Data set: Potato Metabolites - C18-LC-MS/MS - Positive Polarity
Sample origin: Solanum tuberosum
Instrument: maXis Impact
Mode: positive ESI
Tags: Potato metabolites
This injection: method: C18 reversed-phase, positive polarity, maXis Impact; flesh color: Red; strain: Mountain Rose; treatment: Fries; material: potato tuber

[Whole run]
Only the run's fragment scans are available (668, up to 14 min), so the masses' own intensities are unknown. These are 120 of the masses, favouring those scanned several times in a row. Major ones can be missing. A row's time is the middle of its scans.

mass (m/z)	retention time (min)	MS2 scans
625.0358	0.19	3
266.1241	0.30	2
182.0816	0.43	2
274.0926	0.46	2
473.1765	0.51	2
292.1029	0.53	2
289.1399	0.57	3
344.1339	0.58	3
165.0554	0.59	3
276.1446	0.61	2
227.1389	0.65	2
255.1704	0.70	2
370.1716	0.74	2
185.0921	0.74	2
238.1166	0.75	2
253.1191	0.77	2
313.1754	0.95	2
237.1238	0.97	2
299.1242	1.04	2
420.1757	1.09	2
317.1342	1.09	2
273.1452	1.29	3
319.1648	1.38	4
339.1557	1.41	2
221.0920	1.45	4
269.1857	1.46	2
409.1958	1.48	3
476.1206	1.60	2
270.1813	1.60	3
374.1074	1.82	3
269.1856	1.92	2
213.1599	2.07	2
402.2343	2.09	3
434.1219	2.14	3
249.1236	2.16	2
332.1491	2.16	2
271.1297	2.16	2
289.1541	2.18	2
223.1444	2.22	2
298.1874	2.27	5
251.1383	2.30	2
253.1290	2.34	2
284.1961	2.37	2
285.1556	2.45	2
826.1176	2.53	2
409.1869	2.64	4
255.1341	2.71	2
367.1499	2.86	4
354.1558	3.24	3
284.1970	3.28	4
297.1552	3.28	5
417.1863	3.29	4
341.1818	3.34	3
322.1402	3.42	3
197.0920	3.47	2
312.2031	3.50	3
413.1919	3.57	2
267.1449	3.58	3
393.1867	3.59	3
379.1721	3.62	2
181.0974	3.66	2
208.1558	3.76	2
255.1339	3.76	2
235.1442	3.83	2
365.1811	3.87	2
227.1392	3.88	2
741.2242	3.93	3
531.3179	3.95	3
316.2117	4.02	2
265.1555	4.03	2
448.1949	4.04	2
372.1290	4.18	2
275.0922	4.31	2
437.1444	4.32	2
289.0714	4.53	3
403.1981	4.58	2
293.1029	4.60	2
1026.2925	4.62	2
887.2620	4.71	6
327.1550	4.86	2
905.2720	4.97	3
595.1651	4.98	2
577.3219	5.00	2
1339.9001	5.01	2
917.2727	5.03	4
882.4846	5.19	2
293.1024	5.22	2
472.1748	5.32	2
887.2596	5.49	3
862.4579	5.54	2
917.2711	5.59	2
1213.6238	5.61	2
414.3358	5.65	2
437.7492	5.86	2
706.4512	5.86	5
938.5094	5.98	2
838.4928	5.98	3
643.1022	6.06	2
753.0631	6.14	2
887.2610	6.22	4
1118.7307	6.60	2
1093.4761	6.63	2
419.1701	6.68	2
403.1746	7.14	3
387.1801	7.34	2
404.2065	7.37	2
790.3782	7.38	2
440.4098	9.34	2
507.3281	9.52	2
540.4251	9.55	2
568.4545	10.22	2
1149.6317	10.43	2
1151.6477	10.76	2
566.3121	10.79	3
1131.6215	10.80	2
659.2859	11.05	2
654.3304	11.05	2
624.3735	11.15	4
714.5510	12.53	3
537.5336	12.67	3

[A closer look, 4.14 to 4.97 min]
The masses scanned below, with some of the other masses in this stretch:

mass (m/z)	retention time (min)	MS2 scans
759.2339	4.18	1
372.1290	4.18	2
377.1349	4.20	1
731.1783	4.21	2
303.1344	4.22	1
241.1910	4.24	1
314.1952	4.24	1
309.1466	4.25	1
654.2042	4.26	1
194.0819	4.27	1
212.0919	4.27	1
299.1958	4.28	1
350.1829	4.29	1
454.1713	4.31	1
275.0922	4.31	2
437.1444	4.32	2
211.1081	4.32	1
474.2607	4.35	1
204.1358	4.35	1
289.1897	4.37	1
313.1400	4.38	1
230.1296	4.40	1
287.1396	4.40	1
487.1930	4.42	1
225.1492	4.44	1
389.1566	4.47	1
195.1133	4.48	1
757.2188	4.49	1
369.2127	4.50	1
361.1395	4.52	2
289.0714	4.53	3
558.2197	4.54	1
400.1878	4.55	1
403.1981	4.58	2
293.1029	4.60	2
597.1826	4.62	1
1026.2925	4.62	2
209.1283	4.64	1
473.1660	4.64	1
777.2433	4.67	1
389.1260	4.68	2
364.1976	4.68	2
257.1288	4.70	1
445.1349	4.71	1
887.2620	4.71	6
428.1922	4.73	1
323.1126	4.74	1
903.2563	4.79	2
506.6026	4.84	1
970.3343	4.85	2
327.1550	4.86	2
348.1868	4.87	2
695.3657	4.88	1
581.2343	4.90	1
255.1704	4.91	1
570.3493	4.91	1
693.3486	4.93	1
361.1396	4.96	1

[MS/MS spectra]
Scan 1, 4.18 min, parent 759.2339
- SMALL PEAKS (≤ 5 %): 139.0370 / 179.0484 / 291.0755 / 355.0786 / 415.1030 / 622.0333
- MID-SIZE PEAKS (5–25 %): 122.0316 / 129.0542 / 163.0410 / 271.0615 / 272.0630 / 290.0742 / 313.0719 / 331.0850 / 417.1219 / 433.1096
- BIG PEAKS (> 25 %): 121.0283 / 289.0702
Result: Ion C33H43O20+, likely [M+H]+ of C33H42O20; structure open.
Peak assignments:
433.1096 C21H21O10+
417.1219 C14H25O14+
415.1030 C21H19O9+
355.0786 C19H15O7+
331.0850 C10H19O12+
313.0719 C17H13O6+
289.0702 C15H13O6+
271.0615 C15H11O5+
129.0542 C6H9O3+
121.0283 C7H5O2+

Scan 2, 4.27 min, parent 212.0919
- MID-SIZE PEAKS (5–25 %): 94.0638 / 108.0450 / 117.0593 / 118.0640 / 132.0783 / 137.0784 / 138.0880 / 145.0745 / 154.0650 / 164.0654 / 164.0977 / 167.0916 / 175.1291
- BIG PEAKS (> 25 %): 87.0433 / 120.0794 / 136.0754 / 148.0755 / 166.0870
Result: Ion C10H14NO4+, likely [M+H]+ of C10H13NO4; structure open.
Candidates for C10H13NO4 [M+H]+, with the chance of each:
0.33 4-[2-formyl-5-(hydroxymethyl)pyrrol-1-yl]butanoic acid, O=Cc1ccc(CO)n1CCCC(=O)O
0.04 2-[2-formyl-5-(hydroxymethyl)pyrrol-1-yl]butanoic acid, CCC(C(=O)O)n1c(C=O)ccc1CO
0.63 other
Peak assignments:
166.0870 C9H12NO2+ (loss of CH2O2)
148.0755 C9H10NO+ (loss of CH2O2 + H2O)
136.0754 C8H10NO+ (loss of C2H4O3)
120.0794 C8H10N+ (loss of C2H4O4)
118.0640 C8H8N+ (loss of C2H6O4)
108.0450 C6H6NO+
94.0638 C6H8N+
87.0433 C4H7O2+

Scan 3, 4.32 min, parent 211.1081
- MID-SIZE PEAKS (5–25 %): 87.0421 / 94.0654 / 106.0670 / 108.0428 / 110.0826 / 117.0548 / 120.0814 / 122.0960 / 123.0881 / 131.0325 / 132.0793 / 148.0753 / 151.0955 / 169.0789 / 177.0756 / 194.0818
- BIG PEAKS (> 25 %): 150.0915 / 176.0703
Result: Ion C10H15N2O3+, likely [M+H]+ of C10H14N2O3; structure open.
Peak assignments:
194.0818 C10H12NO3+ (loss of NH3)
176.0703 C10H10NO2+ (loss of H2O + NH3)
150.0915 C9H12NO+ (loss of CH3NO2)
148.0753 C9H10NO+ (loss of CH5NO2)
122.0960 C8H12N+ (loss of C2H3NO3)
120.0814 C8H10N+ (loss of C2H5NO3)
117.0548 C5H9O3+ (loss of C5H6N2)
94.0654 C6H8N+

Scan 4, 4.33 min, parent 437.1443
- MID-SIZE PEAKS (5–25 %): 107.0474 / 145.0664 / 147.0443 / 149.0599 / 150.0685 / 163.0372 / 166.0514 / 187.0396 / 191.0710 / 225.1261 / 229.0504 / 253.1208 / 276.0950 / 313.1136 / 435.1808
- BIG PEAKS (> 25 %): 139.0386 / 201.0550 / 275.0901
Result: Likely OCC1OC(Oc2cc(O)c3c(c2)OC(c2ccc(O)cc2)C(O)C3)C(O)C(O)C1O or a close isomer (C21H24O10, [M+H]+).
Candidates for C21H24O10 [M+H]+, with the chance of each:
0.35 OCC1OC(Oc2cc(O)c3c(c2)OC(c2ccc(O)cc2)C(O)C3)C(O)C(O)C1O
0.15 epiafzelechin 3-o-beta-d-allopyranoside, OCC1OC(OC2Cc3c(O)cc(O)cc3OC2c2ccc(O)cc2)C(O)C(O)C1O
0.07 OCC1OC(Oc2cc(O)cc3c2CC(O)C(c2ccc(O)cc2)O3)C(O)C(O)C1O
0.03 OCC1OC(Oc2ccc(C3Oc4cc(O)cc(O)c4CC3O)cc2)C(O)C(O)C1O
0.40 other
Peak assignments:
275.0901 C15H15O5+
253.1208 C17H17O2+
229.0504 C13H9O4+
225.1261 C16H17O+
201.0550 C12H9O3+
191.0710 C11H11O3+
187.0396 C11H7O3+
150.0685 C9H10O2+•
149.0599 C9H9O2+
147.0443 C9H7O2+
139.0386 C7H7O3+

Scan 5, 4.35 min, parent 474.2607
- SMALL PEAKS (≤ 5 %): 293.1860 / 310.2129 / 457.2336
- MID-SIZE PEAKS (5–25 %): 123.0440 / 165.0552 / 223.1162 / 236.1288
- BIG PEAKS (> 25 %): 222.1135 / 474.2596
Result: Likely Di-dihydrocaffeoyl spermidine, O=C(CCc1ccc(O)c(O)c1)NCCCCNCCCNC(=O)CCc1ccc(O)c(O)c1 (C25H35N3O6, [M+H]+).
Candidates for C25H35N3O6 [M+H]+, with the chance of each:
0.81 Di-dihydrocaffeoyl spermidine, O=C(CCc1ccc(O)c(O)c1)NCCCCNCCCNC(=O)CCc1ccc(O)c(O)c1
0.06 NCCCCN(CCCNC(=O)CCc1ccc(O)c(O)c1)C(=O)CCc1ccc(O)c(O)c1
0.03 NCCCNCCCCN(C(=O)CCc1ccc(O)c(O)c1)C(=O)CCc1ccc(O)c(O)c1
0.03 NCCCN(CCCCNC(=O)CCc1ccc(O)c(O)c1)C(=O)CCc1ccc(O)c(O)c1
0.07 other
Peak assignments:
474.2596 C25H36N3O6+ precursor
236.1288 C13H18NO3+ (piece *CCCCNC(=O)CCc1ccc(O)c(O)c1)
222.1135 C12H16NO3+ (piece *CCCNC(=O)CCc1ccc(O)c(O)c1)
165.0552 C9H9O3+ (piece *C(=O)CCc1ccc(O)c(O)c1)
123.0440 C7H7O2+ (piece *Cc1ccc(O)c(O)c1)

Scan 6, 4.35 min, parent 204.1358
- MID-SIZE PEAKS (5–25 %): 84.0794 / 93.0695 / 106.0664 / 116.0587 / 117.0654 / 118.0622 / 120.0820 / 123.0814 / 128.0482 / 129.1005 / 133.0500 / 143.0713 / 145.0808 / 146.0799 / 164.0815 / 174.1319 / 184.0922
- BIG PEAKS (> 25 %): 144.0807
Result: Tentative composition C8H18N3O3+. This scan alone may not settle the call. Some main peaks are unassigned, so the spectrum may be mixed.

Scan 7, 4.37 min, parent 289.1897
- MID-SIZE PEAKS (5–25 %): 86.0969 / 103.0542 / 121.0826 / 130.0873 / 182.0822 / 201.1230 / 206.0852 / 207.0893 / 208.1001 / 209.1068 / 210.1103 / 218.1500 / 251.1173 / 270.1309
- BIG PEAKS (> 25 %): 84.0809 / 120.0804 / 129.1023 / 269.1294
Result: Fragments with one fitting formula: 130.0873 C6H12NO2+, 120.0804 C8H10N+, 103.0542 C8H7+, 86.0969 C5H12N+, 84.0809 C5H10N+. Possible markers: 120.0804 (phenylalanine immonium), 84.0809 (lysine or pipecolate immonium). Tentative formulas, best first: C17H25N2O2+ 0.17. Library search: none.

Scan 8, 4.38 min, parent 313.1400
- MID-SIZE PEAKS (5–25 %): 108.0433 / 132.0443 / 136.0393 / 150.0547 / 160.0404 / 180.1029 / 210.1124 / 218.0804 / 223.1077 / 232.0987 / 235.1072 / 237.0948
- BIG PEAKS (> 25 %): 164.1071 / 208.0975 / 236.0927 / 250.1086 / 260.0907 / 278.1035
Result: Ion C14H21N2O6+, likely [M+H]+ of C14H20N2O6; structure open.
Peak assignments:
278.1035 C14H16NO5+ (loss of H2O + NH3)
260.0907 C14H14NO4+ (loss of 2 H2O + NH3)
250.1086 C13H16NO4+ (loss of CH5NO2)
236.0927 C12H14NO4+ (loss of C2H7NO2)
235.1072 C12H15N2O3+ (loss of C2H6O3)
223.1077 C11H15N2O3+ (loss of C3H6O3)
218.0804 C12H12NO3+
210.1124 C11H16NO3+
208.0975 C11H14NO3+
180.1029 C10H14NO2+
164.1071 C10H14NO+
160.0404 C9H6NO2+
150.0547 C8H8NO2+
136.0393 C7H6NO2+
132.0443 C8H6NO+
108.0433 C6H6NO+

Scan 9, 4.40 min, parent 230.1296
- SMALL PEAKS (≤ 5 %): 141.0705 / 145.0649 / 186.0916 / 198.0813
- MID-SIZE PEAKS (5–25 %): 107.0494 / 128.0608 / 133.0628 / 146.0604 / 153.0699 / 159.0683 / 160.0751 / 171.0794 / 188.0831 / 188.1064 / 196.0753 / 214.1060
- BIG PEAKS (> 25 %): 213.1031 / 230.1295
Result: Ion C13H16N3O+, likely [M+H]+ of C13H15N3O; structure open.
Peak assignments:
230.1295 C13H16N3O+ precursor
213.1031 C13H13N2O+ (loss of NH3)
188.1064 C12H14NO+ (loss of CH2N2)
188.0831 C10H10N3O+ (loss of C3H6)
186.0916 C12H12NO+ (loss of CH4N2)
171.0794 C12H11O+ (loss of CH5N3)
160.0751 C10H10NO+ (loss of C3H6N2)
159.0683 C10H9NO+•
153.0699 C12H9+ (loss of CH7N3O)
146.0604 C9H8NO+ (loss of C4H8N2)
145.0649 C10H9O+ (loss of C3H7N3)
141.0705 C11H9+ (loss of C2H7N3O)
107.0494 C7H7O+

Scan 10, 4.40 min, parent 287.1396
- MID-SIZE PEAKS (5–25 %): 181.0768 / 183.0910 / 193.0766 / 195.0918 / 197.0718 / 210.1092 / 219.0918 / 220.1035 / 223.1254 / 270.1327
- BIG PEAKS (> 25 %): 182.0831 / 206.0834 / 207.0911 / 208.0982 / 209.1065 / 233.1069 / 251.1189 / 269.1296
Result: Ion C16H19N2O3+, likely [M+H]+ of C16H18N2O3; structure open.
Candidates for C16H18N2O3 [M+H]+, with the chance of each:
0.07 5-(9H-pyrido[3,4-b]indol-1-yl)pentane-1,2,5-triol, OCC(O)CCC(O)c1nccc2c1[nH]c1ccccc12 (in silico)
0.05 CC(C(O)CO)C(O)c1nccc2c1[nH]c1ccccc12 (in silico)
0.03 OCC(O)C(O)CCc1nccc2c1[nH]c1ccccc12 (in silico)
0.85 other
Peak assignments:
269.1296 C16H17N2O2+ (loss of H2O)
251.1189 C16H15N2O+ (loss of 2 H2O)
233.1069 C16H13N2+ (loss of 3 H2O)
219.0918 C15H11N2+
209.1065 C14H13N2+ (loss of C2H6O3)
208.0982 C11H14NO3+ (loss of C5H5N)
207.0911 C14H11N2+
206.0834 C14H10N2+•
197.0718 C12H9N2O+ (loss of C4H10O2)
195.0918 C13H11N2+ (loss of C3H8O3)
193.0766 C13H9N2+
183.0910 C12H11N2+
182.0831 C12H10N2+•
181.0768 C12H9N2+

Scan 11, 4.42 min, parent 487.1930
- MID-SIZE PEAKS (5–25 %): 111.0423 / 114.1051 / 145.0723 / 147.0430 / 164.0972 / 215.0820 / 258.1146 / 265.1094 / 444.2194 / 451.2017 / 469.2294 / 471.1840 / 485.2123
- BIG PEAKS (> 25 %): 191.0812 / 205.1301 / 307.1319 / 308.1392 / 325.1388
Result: Ion C21H31N2O11+, likely [M+H]+ of C21H30N2O11; structure open. This scan alone may not settle the call.
Peak assignments:
325.1388 C15H21N2O6+
308.1392 C20H20O3+•
307.1319 C20H19O3+
265.1094 C17H15NO2+•
258.1146 C18H14N2+•
215.0820 C12H11N2O2+
191.0812 C10H11N2O2+
147.0430 C9H7O2+

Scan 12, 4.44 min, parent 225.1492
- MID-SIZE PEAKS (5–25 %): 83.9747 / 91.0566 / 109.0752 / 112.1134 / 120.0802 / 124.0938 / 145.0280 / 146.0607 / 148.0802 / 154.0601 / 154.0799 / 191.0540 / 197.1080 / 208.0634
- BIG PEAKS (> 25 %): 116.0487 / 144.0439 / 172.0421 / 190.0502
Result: No formula scored well. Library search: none.

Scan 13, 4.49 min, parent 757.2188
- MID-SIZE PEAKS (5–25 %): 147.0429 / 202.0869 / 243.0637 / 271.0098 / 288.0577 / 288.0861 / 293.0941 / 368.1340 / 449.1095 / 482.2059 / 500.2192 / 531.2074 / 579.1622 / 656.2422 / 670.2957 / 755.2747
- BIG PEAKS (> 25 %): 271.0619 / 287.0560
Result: Composition C33H41O20+; not identified further.
Peak assignments:
531.2074 C24H35O13+
482.2059 C31H30O5+•
449.1095 C21H21O11+
293.0941 C22H13O+
287.0560 C15H11O6+
271.0619 C15H11O5+
271.0098 C10H7O9+
243.0637 C14H11O4+
147.0429 C9H7O2+

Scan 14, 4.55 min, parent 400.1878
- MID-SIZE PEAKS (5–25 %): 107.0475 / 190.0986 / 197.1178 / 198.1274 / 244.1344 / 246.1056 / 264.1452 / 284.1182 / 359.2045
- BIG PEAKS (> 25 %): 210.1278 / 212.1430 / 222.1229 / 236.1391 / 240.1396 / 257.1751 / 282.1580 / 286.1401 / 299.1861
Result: Tentative formulas, best first: C21H26N3O5+ 0.17. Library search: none.

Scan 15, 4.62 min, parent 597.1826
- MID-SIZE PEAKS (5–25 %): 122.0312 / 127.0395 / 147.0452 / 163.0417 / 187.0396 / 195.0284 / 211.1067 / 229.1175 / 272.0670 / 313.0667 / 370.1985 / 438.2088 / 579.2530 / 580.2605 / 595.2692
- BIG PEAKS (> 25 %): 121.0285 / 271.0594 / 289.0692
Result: Composition C27H33O15+; not identified further.
Peak assignments:
289.0692 C15H13O6+
271.0594 C15H11O5+
195.0284 C9H7O5+
187.0396 C11H7O3+
127.0395 C6H7O3+
121.0285 C7H5O2+

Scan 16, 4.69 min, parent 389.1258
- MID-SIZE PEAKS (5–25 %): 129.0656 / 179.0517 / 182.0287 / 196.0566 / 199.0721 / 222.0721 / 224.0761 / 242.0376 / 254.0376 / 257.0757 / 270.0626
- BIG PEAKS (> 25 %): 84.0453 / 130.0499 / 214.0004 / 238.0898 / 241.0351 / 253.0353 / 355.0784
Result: Fragments with one fitting formula: 130.0499 C5H8NO3+, 84.0453 C4H6NO+. Possible markers: 84.0453 (glutamate or glutamine fragment). No formula scored well. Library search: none.

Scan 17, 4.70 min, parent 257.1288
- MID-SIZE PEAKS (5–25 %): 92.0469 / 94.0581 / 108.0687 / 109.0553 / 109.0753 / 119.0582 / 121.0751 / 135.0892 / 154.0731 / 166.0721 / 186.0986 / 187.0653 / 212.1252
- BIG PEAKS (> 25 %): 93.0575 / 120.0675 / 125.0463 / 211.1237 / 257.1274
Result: Composition C15H17N2O2+; not identified further.
Peak assignments:
211.1237 C14H15N2+ (loss of CH2O2)
154.0731 C7H10N2O2+•
125.0463 C6H7NO2+•
121.0751 C7H9N2+
120.0675 C7H8N2+•
109.0753 C6H9N2+
108.0687 C6H8N2+•
93.0575 C6H7N+•

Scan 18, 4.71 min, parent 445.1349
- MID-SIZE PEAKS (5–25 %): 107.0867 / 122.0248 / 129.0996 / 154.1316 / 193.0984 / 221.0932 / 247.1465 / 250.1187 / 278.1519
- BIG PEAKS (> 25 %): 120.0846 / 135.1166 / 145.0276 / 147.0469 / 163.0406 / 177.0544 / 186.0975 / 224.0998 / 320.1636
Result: Composition C19H25O12+; not identified further. This scan alone may not settle the call. Some main peaks are unassigned, so the spectrum may be mixed.

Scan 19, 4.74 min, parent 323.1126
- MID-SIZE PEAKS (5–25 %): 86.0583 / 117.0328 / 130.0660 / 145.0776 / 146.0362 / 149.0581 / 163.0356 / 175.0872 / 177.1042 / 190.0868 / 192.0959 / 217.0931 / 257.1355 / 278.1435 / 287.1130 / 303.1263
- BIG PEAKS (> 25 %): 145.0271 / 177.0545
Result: Composition C16H19O7+; not identified further. This scan alone may not settle the call. Some main peaks are unassigned, so the spectrum may be mixed.

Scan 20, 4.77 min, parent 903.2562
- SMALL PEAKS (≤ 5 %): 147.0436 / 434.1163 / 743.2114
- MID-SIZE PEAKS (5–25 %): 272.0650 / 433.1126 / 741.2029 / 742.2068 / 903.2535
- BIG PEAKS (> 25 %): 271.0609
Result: Ion C42H47O22+, likely [M]+ of C42H47O22; structure open.
Candidates, with the chance of each:
0.05 O=C(C=Cc1ccc(O)cc1)OCC1OC(Oc2cc3c(OC4OC(CO)C(O)C(O)C4O)cc(=O)cc-3oc2-c2ccc(O)cc2)C(OC2OC(CO)C(O)C(O)C2O)C(O)C1O as [M+H]+
0.05 O=C(C=Cc1ccc(O)cc1)OCC1OC(OC2C(Oc3cc4c(OC5OC(CO)C(O)C(O)C5O)cc(O)cc4[o+]c3-c3ccc(O)cc3)OC(CO)C(O)C2O)C(O)C(O)C1O as [M]+
0.90 other
Peak assignments:
903.2535 C42H47O22+ precursor
741.2029 C36H37O17+
433.1126 C21H21O10+
271.0609 C15H11O5+

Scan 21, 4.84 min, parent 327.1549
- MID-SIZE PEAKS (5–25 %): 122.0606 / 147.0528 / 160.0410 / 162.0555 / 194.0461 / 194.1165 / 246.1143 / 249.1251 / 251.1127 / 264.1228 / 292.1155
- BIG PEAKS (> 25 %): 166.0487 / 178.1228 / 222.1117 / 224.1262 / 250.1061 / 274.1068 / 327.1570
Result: Ion C15H23N2O6+, likely [M+H]+ of C15H22N2O6; structure open.
Peak assignments:
327.1570 C15H23N2O6+ precursor
292.1155 C15H18NO5+ (loss of H2O + NH3)
274.1068 C15H16NO4+ (loss of 2 H2O + NH3)
264.1228 C14H18NO4+ (loss of CH5NO2)
250.1061 C13H16NO4+ (loss of C2H7NO2)
224.1262 C12H18NO3+
222.1117 C12H16NO3+
194.1165 C11H16NO2+
194.0461 C9H8NO4+
178.1228 C11H16NO+
166.0487 C8H8NO3+
162.0555 C9H8NO2+
122.0606 C7H8NO+

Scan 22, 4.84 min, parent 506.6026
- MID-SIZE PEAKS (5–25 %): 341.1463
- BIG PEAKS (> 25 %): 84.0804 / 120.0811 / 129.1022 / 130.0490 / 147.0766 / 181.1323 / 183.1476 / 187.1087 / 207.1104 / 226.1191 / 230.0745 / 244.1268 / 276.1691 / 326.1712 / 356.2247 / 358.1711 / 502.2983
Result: Fragments with one fitting formula: 120.0811 C8H10N+, 84.0804 C5H10N+. Possible markers: 120.0811 (phenylalanine immonium), 84.0804 (lysine or pipecolate immonium). No formula scored well. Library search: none.

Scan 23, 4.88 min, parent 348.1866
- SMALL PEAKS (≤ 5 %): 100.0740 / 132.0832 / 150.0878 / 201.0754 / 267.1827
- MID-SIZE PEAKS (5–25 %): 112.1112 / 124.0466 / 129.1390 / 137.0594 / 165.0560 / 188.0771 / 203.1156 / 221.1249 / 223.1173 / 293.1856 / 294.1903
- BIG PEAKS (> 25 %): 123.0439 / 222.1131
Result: Fragments with one fitting formula: 129.1390 C7H17N2+, 112.1112 C7H14N+. No formula scored well. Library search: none.

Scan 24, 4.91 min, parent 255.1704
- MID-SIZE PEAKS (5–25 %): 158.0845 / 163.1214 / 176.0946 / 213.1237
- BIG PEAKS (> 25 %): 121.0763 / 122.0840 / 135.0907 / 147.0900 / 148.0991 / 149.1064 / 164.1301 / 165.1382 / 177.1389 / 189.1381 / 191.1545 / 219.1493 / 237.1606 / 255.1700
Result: Ion C13H23N2O3+, likely [M+H]+ of C13H22N2O3; structure open.
Peak assignments:
255.1700 C13H23N2O3+ precursor
237.1606 C13H21N2O2+ (loss of H2O)
219.1493 C13H19N2O+ (loss of 2 H2O)
213.1237 C10H17N2O3+ (loss of C3H6)
191.1545 C12H19N2+ (loss of CH2O2 + H2O)
189.1381 C12H17N2+
177.1389 C11H17N2+ (loss of C2H6O3)
176.0946 C10H12N2O+•
165.1382 C10H17N2+ (loss of C3H6O3)
164.1301 C10H16N2+•
158.0845 C10H10N2+•
149.1064 C9H13N2+
148.0991 C9H12N2+•
135.0907 C8H11N2+
122.0840 C7H10N2+•
121.0763 C7H9N2+

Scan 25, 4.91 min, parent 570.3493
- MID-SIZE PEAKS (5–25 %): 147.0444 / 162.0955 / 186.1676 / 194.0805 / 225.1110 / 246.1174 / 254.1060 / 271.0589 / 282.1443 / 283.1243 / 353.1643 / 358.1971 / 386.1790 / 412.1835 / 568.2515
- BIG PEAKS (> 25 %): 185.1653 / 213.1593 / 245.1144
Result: Tentative composition C27H48N5O8+.
Peak assignments:
412.1835 C17H26N5O7+
386.1790 C18H28NO8+
358.1971 C16H28N3O6+
353.1643 C12H25N4O8+
282.1443 C13H20N3O4+
271.0589 C15H11O5+
245.1144 C10H17N2O5+
225.1110 C12H17O4+
213.1593 C11H21N2O2+
194.0805 C10H12NO3+
185.1653 C10H21N2O+
147.0444 C9H7O2+

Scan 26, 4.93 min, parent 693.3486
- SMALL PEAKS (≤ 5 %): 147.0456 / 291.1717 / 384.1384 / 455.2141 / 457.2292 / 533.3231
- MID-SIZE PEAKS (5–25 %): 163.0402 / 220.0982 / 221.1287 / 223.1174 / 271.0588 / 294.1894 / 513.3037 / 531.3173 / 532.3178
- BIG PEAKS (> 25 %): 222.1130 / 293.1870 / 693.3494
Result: Likely O=C(C=Cc1ccc(O)c(O)c1)NCCCN(CCCCNCCCNC(=O)CCc1ccc(O)c(O)c1)C(=O)CCc1ccc(O)c(O)c1 (C37H48N4O9, [M+H]+). Class: Phenols.
Candidates for C37H48N4O9 [M+H]+, with the chance of each:
0.73 O=C(C=Cc1ccc(O)c(O)c1)NCCCN(CCCCNCCCNC(=O)CCc1ccc(O)c(O)c1)C(=O)CCc1ccc(O)c(O)c1
0.27 other
Peak assignments:
693.3494 C37H49N4O9+ precursor
457.2292 C20H33N4O8+
293.1870 C16H25N2O3+ (piece *CCCCNCCCNC(=O)CCc1ccc(O)c(O)c1)
291.1717 C16H23N2O3+
271.0588 C15H11O5+
222.1130 C12H16NO3+
221.1287 C12H17N2O2+
220.0982 C12H14NO3+

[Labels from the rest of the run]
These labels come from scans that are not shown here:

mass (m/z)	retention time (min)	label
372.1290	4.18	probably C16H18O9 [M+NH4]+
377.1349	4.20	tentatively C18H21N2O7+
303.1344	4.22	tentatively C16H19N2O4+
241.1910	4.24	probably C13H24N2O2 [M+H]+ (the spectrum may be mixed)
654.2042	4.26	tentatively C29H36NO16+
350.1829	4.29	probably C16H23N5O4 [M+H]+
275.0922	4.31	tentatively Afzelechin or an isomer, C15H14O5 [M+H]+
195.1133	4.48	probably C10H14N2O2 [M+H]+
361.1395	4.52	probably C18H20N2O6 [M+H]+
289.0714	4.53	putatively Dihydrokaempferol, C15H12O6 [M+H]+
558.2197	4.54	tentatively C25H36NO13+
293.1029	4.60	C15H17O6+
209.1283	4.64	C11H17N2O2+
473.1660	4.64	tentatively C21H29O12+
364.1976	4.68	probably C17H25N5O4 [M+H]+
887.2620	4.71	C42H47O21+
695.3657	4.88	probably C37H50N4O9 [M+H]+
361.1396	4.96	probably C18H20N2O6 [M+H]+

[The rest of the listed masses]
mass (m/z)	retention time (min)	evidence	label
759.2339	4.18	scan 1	probably C33H42O20 [M+H]+
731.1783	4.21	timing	probably [2M+Na]+ of the molecule that gives 372.1290 (C16H18O9)
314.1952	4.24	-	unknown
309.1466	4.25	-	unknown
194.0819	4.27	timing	probably [M+H-NH3]+ of the molecule that gives 211.1081 (C10H14N2O3)
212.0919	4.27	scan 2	probably C10H13NO4 [M+H]+
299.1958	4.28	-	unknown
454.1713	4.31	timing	probably [M+NH4]+ of the molecule that gives 437.1444 (C21H24O10)
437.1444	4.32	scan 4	likely OCC1OC(Oc2cc(O)c3c(c2)OC(c2ccc(O)cc2)C(O)C3)C(O)C(O)C1O or an isomer, C21H24O10 [M+H]+
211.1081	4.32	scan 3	probably C10H14N2O3 [M+H]+
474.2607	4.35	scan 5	likely Di-dihydrocaffeoyl spermidine, C25H35N3O6 [M+H]+
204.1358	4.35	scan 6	tentatively C8H18N3O3+ (the spectrum may be mixed)
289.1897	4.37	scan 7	unknown
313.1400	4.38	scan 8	probably C14H20N2O6 [M+H]+
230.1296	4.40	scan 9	probably C13H15N3O [M+H]+
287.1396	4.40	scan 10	probably C16H18N2O3 [M+H]+
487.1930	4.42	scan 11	probably C21H30N2O11 [M+H]+
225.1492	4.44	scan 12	unknown
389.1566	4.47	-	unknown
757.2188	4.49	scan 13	C33H41O20+
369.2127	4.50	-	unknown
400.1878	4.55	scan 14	unknown
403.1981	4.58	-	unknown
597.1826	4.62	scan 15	C27H33O15+
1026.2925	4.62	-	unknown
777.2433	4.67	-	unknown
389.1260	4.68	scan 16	unknown
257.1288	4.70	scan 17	C15H17N2O2+
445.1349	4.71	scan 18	probably C19H25O12+ (the spectrum may be mixed)
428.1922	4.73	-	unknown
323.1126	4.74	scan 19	probably C16H19O7+ (the spectrum may be mixed)
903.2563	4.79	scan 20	probably C42H47O22 [M]+
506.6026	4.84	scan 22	unknown
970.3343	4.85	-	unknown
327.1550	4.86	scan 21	probably C15H22N2O6 [M+H]+
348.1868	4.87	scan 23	unknown
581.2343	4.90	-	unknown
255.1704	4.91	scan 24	probably C13H22N2O3 [M+H]+
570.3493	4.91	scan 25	tentatively C27H48N5O8+
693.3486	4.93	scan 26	likely O=C(C=Cc1ccc(O)c(O)c1)NCCCN(CCCCNCCCNC(=O)CCc1ccc(O)c(O)c1)C(=O)CCc1ccc(O)c(O)c1, C37H48N4O9 [M+H]+

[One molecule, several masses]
- At 4.18 min, 2 masses probably come from one molecule, C16H18O9: 372.1290 [M+NH4]+ and 731.1783 [2M+Na]+.
- At 4.32 min, 2 masses probably come from one molecule, likely OCC1OC(Oc2cc(O)c3c(c2)OC(c2ccc(O)cc2)C(O)C3)C(O)C(O)C1O or an isomer (C21H24O10): 437.1444 [M+H]+ and 454.1713 [M+NH4]+.
- At 4.32 min, 2 masses probably come from one molecule, C10H14N2O3: 211.1081 [M+H]+ and 194.0819 [M+H-NH3]+.